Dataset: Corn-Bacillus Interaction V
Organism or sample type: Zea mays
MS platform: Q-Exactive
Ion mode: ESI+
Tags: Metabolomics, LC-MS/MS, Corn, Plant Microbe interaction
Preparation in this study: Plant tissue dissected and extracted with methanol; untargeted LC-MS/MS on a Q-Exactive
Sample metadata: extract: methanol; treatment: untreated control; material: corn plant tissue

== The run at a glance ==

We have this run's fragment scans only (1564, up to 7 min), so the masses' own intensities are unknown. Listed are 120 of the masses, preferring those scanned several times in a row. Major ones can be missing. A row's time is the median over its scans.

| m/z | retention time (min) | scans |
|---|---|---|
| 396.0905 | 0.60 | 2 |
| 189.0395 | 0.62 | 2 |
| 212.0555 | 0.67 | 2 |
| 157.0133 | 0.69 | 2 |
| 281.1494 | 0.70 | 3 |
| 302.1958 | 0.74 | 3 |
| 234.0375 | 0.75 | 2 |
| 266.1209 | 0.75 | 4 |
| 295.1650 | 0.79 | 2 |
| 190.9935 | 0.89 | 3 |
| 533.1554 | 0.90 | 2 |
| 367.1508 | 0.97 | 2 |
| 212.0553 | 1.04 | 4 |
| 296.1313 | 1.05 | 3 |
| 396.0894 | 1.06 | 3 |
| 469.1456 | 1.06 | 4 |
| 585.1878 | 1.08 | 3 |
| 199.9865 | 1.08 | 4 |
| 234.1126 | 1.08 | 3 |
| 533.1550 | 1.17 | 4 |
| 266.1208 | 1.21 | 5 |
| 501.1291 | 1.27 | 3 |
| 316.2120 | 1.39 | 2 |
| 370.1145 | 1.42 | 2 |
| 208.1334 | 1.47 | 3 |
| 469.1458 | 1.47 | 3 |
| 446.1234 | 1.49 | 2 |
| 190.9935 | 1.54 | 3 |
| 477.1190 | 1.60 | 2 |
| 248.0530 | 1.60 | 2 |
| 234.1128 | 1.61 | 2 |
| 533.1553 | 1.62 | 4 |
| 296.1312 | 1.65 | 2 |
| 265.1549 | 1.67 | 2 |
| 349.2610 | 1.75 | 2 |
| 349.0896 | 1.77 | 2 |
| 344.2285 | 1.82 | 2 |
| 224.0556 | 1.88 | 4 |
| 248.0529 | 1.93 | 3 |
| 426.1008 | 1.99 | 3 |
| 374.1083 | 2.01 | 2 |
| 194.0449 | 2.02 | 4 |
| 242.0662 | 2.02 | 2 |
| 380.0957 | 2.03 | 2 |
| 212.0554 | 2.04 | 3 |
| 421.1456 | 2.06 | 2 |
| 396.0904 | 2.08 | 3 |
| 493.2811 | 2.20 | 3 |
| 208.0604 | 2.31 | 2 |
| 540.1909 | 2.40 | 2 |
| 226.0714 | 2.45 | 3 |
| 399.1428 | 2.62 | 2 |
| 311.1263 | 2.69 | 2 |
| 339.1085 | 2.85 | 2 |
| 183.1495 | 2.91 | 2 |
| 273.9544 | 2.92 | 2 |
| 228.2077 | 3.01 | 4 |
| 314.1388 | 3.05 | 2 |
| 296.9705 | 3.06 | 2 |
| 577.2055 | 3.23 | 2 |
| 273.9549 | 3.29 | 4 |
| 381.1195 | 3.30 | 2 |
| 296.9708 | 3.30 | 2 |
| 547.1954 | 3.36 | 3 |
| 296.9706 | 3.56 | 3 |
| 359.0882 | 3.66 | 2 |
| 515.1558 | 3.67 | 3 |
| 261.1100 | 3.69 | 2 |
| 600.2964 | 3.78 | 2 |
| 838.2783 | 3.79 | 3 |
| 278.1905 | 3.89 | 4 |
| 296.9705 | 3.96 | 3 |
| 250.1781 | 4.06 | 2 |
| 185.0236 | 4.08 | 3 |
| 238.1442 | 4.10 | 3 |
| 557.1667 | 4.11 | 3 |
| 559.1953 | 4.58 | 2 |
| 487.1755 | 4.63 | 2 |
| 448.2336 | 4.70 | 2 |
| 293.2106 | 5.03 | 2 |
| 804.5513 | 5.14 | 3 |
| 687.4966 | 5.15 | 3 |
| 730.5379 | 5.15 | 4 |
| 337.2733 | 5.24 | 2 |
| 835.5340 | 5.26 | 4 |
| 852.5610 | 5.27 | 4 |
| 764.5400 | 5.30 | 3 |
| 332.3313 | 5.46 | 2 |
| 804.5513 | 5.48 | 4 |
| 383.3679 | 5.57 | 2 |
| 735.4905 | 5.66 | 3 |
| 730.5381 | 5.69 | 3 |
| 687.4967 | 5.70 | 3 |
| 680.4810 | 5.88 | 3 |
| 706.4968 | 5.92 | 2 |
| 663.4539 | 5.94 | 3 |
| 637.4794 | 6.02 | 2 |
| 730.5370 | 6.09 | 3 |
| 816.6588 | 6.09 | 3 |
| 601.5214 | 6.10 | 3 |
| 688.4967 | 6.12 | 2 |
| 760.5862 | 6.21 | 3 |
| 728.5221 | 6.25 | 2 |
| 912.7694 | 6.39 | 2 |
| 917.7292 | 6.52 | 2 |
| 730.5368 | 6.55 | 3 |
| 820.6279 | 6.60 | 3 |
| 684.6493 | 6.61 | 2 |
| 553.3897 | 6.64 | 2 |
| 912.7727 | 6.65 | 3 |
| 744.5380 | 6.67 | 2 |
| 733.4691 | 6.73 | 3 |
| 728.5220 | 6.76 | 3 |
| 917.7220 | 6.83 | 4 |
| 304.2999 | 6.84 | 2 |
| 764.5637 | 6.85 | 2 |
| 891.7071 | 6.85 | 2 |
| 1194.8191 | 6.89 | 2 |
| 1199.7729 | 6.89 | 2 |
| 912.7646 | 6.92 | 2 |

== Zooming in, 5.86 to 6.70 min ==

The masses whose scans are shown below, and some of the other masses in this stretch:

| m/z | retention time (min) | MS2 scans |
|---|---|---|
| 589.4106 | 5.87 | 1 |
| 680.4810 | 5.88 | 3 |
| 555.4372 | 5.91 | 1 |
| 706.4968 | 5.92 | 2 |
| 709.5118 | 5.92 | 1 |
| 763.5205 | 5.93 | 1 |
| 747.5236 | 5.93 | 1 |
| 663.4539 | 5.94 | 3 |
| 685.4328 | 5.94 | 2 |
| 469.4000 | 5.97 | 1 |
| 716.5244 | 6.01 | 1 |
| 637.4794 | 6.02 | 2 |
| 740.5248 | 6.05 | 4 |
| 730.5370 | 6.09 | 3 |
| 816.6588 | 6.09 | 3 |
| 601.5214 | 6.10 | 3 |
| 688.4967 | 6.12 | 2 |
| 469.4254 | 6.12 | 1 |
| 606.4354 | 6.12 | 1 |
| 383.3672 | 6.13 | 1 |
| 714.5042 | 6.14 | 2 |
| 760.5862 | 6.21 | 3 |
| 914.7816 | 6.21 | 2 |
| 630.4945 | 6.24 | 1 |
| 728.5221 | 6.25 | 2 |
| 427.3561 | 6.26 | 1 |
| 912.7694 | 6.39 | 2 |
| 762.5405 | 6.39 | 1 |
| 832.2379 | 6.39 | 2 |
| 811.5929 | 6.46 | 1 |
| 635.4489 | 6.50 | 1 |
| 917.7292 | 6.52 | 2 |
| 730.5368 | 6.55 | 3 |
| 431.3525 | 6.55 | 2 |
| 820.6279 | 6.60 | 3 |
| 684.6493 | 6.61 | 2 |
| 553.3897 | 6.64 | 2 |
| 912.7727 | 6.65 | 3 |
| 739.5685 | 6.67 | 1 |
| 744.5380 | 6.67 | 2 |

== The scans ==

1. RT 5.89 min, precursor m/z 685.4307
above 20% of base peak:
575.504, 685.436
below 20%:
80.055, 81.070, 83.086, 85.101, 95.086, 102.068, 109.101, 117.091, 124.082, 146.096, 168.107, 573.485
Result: Fragments with one fitting formula: 146.096 C10H12N+, 117.091 C6H13O2+, 109.101 C8H13+, 95.086 C7H11+, 85.101 C6H13+, 83.086 C6H11+, 81.070 C6H9+.

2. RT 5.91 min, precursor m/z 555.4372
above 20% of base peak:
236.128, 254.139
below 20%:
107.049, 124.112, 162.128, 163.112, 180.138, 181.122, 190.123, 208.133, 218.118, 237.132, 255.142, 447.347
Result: Best ion formula, uncertain: C31H59N2O6+.
Assigned peaks: 163.112 C11H15O+; 190.123 C12H16NO+; 208.133 C12H18NO2+; 218.118 C13H16NO2+; 236.128 C13H18NO3+; 254.139 C13H20NO4+

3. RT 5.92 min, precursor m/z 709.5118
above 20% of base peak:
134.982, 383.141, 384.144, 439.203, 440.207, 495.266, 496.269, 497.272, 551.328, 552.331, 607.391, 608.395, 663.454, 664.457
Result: No confident match or formula.

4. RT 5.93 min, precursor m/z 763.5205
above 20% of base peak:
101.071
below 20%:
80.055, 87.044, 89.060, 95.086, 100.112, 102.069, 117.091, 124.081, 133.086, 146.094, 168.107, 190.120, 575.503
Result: Fragments with one fitting formula: 133.086 C6H13O3+, 117.091 C6H13O2+, 101.071 C4H9N2O+, 100.112 C6H14N+, 95.086 C7H11+, 89.060 C4H9O2+.

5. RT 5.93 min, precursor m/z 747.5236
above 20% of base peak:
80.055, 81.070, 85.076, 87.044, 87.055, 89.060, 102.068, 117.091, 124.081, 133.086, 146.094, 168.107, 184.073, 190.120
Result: Fragments with one fitting formula: 133.086 C6H13O3+, 117.091 C6H13O2+, 89.060 C4H9O2+, 87.055 C3H7N2O+, 87.044 C4H7O2+, 85.076 C4H9N2+, 81.070 C6H9+. Possible markers: 133.086 (polyethylene glycol unit), 89.060 (polyethylene glycol unit).

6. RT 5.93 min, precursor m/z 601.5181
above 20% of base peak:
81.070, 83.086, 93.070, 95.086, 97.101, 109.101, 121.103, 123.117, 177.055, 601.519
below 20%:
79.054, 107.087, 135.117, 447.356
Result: Ion C39H69O4+, likely [M+H-H2O]+ of C39H70O5; structure open. Class: Glycerolipids.
Assigned peaks: 79.054 C6H7+; 81.070 C6H9+; 83.086 C6H11+; 93.070 C7H9+; 95.086 C7H11+; 97.101 C7H13+; 109.101 C8H13+; 123.117 C9H15+; 135.117 C10H15+; 177.055 C10H9O3+; 601.519 C39H69O4+ (precursor)

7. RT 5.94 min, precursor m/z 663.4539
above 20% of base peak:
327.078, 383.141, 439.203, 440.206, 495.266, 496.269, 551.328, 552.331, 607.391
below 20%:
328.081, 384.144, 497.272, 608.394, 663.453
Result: [M+H]+, C42H63O4P, CC(C)(C)c1ccc(OP(=O)(Oc2ccc(C(C)(C)C)cc2C(C)(C)C)Oc2ccc(C(C)(C)C)cc2C(C)(C)C)c(C(C)(C)C)c1, Tris(2,4-di-tert-butylphenyl)phosphate [level 2] Isomers are not excluded. Class: Organic acids and derivatives > Organic phosphoric acids and derivatives.
Assigned peaks: 327.078 C18H16O4P+; 383.141 C22H24O4P+; 439.203 C26H32O4P+; 495.266 C30H40O4P+ loss of C12H24; 551.328 C34H48O4P+ loss of C8H16; 607.391 C38H56O4P+ loss of C4H8; 663.453 C42H64O4P+ (precursor)

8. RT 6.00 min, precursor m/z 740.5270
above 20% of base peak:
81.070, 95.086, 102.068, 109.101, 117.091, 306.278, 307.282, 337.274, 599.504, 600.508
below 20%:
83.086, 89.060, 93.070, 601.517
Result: [M+H]+ of PE 36:4, C41H74NO8P (rule-based lipid annotation). Sum composition; the individual chains are not resolved.
Assigned peaks: 81.070 C6H9+; 83.086 C6H11+; 93.070 C7H9+; 95.086 C7H11+; 109.101 C8H13+; 117.091 C6H13O2+; 306.278 C20H36NO+; 337.274 C21H37O3+; 599.504 C39H67O4+ loss of C2H8NO4P; 601.517 C39H69O4+ loss of C2H6NO4P

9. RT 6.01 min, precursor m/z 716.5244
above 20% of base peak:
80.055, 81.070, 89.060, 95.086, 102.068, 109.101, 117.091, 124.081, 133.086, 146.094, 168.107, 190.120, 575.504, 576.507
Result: Level 3: PE 34:2 | C39H74NO8P | [M+H]+. Sum composition; the individual chains are not resolved.
Assigned peaks: 81.070 C6H9+; 95.086 C7H11+; 109.101 C8H13+; 117.091 C6H13O2+; 575.504 C37H67O4+ loss of C2H8NO4P

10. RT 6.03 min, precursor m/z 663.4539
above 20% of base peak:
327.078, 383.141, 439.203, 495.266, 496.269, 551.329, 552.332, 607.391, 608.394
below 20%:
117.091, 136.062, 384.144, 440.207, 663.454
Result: [M+H]+, C42H63O4P, CC(C)(C)c1ccc(OP(=O)(Oc2ccc(C(C)(C)C)cc2C(C)(C)C)Oc2ccc(C(C)(C)C)cc2C(C)(C)C)c(C(C)(C)C)c1, Tris(2,4-di-tert-butylphenyl)phosphate [level 2]. (Organic phosphoric acids and derivatives).
Assigned peaks: 327.078 C18H16O4P+; 383.141 C22H24O4P+; 439.203 C26H32O4P+; 495.266 C30H40O4P+ loss of C12H24; 551.329 C34H48O4P+ loss of C8H16; 607.391 C38H56O4P+ loss of C4H8; 663.454 C42H64O4P+ (precursor)

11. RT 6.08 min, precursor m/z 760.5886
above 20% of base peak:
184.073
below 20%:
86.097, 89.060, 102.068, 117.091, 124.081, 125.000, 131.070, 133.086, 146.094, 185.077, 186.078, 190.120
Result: Level 3: PC 34:1 | C42H82NO8P | [M+H]+.
Assigned peaks: 86.097 C5H12N+; 125.000 C2H6O4P+; 184.073 C5H15NO4P+

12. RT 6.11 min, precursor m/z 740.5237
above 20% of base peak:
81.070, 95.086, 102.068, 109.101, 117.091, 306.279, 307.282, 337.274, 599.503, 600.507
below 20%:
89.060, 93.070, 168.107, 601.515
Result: Level 3: PE 36:4 | C41H74NO8P | [M+H]+.
Assigned peaks: 81.070 C6H9+; 93.070 C7H9+; 95.086 C7H11+; 109.101 C8H13+; 117.091 C6H13O2+; 306.279 C20H36NO+; 337.274 C21H37O3+; 599.503 C39H67O4+ loss of C2H8NO4P

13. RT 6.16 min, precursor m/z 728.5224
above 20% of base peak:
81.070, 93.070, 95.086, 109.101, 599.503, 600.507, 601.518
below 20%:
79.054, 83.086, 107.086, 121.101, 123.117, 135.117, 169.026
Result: Best ion formula, uncertain: C40H75NO8P+.
Assigned peaks: 79.054 C6H7+; 81.070 C6H9+; 83.086 C6H11+; 93.070 C7H9+; 95.086 C7H11+; 107.086 C8H11+; 109.101 C8H13+; 121.101 C9H13+; 123.117 C9H15+; 135.117 C10H15+; 169.026 C4H10O5P+; 599.503 C39H67O4+; 601.518 C39H69O4+ loss of CH6NO4P

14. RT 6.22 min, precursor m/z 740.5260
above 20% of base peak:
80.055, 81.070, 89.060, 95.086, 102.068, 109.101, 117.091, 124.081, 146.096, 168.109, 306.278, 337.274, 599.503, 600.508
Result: [M+H]+ of PE 36:4, C41H74NO8P (rule-based lipid annotation). Sum composition; the individual chains are not resolved.
Assigned peaks: 81.070 C6H9+; 95.086 C7H11+; 109.101 C8H13+; 117.091 C6H13O2+; 146.096 C10H12N+; 306.278 C20H36NO+; 337.274 C21H37O3+; 599.503 C39H67O4+ loss of C2H8NO4P

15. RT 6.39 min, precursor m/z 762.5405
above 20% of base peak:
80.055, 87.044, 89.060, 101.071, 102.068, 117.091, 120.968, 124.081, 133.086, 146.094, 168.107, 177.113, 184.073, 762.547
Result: ether phosphatidylcholine; PC O-36:7; C44H76NO7P; [M+H]+. Sum composition; the individual chains are not resolved.
Assigned peaks: 87.044 C4H7O2+; 117.091 C6H13O2+; 184.073 C5H15NO4P+; 762.547 C44H77NO7P+ (precursor)

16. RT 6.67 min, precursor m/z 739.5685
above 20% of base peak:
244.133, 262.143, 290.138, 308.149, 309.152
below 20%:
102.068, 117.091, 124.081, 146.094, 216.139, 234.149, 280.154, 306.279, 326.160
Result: Fragments with one fitting formula: 117.091 C6H13O2+.

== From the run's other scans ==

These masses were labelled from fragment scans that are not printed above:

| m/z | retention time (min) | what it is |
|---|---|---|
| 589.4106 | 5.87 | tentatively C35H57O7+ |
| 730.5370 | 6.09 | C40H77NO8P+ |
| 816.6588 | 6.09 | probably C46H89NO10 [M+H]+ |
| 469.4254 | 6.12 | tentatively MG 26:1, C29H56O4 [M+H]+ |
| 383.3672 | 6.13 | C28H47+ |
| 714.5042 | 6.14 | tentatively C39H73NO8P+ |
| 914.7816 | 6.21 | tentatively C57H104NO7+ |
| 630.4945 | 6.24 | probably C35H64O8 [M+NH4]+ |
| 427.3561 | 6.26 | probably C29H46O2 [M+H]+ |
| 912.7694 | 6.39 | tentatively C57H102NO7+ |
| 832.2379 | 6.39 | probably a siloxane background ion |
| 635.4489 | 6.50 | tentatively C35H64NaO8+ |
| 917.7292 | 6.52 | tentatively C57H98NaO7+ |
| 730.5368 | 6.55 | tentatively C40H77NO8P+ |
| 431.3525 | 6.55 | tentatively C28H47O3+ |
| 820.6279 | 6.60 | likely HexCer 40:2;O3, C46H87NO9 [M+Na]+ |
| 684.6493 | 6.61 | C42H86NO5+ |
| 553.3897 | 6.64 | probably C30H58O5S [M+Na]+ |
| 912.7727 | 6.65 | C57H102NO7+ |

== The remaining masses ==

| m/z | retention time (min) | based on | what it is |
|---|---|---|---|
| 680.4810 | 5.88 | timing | probably [M+NH4]+ of the molecule that gives 663.4539 (putatively Tris(2,4-di-tert-butylphenyl)phosphate), usually a lab contaminant |
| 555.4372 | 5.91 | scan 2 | tentatively C31H59N2O6+ |
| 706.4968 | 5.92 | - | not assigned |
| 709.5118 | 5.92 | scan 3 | not assigned |
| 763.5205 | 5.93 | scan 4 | not assigned |
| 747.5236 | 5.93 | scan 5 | not assigned |
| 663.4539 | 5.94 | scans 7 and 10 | putatively Tris(2,4-di-tert-butylphenyl)phosphate, C42H63O4P [M+H]+, usually a lab contaminant |
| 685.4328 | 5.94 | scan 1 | not assigned |
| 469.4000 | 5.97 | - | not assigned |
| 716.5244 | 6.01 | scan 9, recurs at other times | PE 34:2, C39H74NO8P [M+H]+ (perhaps background, or a peak's tail) |
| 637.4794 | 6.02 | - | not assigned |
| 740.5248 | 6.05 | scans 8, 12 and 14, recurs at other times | PE 36:4, C41H74NO8P [M+H]+ (perhaps background, or a peak's tail) |
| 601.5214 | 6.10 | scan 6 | probably C39H70O5 [M+H-H2O]+ |
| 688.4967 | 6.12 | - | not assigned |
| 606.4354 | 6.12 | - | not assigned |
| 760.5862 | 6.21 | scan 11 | PC 34:1, C42H82NO8P [M+H]+ |
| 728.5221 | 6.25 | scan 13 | tentatively C40H75NO8P+ |
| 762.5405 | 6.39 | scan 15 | PC O-36:7, C44H76NO7P [M+H]+ |
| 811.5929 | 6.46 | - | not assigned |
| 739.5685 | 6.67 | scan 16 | not assigned |
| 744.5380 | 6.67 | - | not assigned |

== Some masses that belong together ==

- At 5.94 min, 2 masses probably come from one molecule, putatively Tris(2,4-di-tert-butylphenyl)phosphate (C42H63O4P), usually a lab contaminant: 663.4539 [M+H]+ and 680.4810 [M+NH4]+.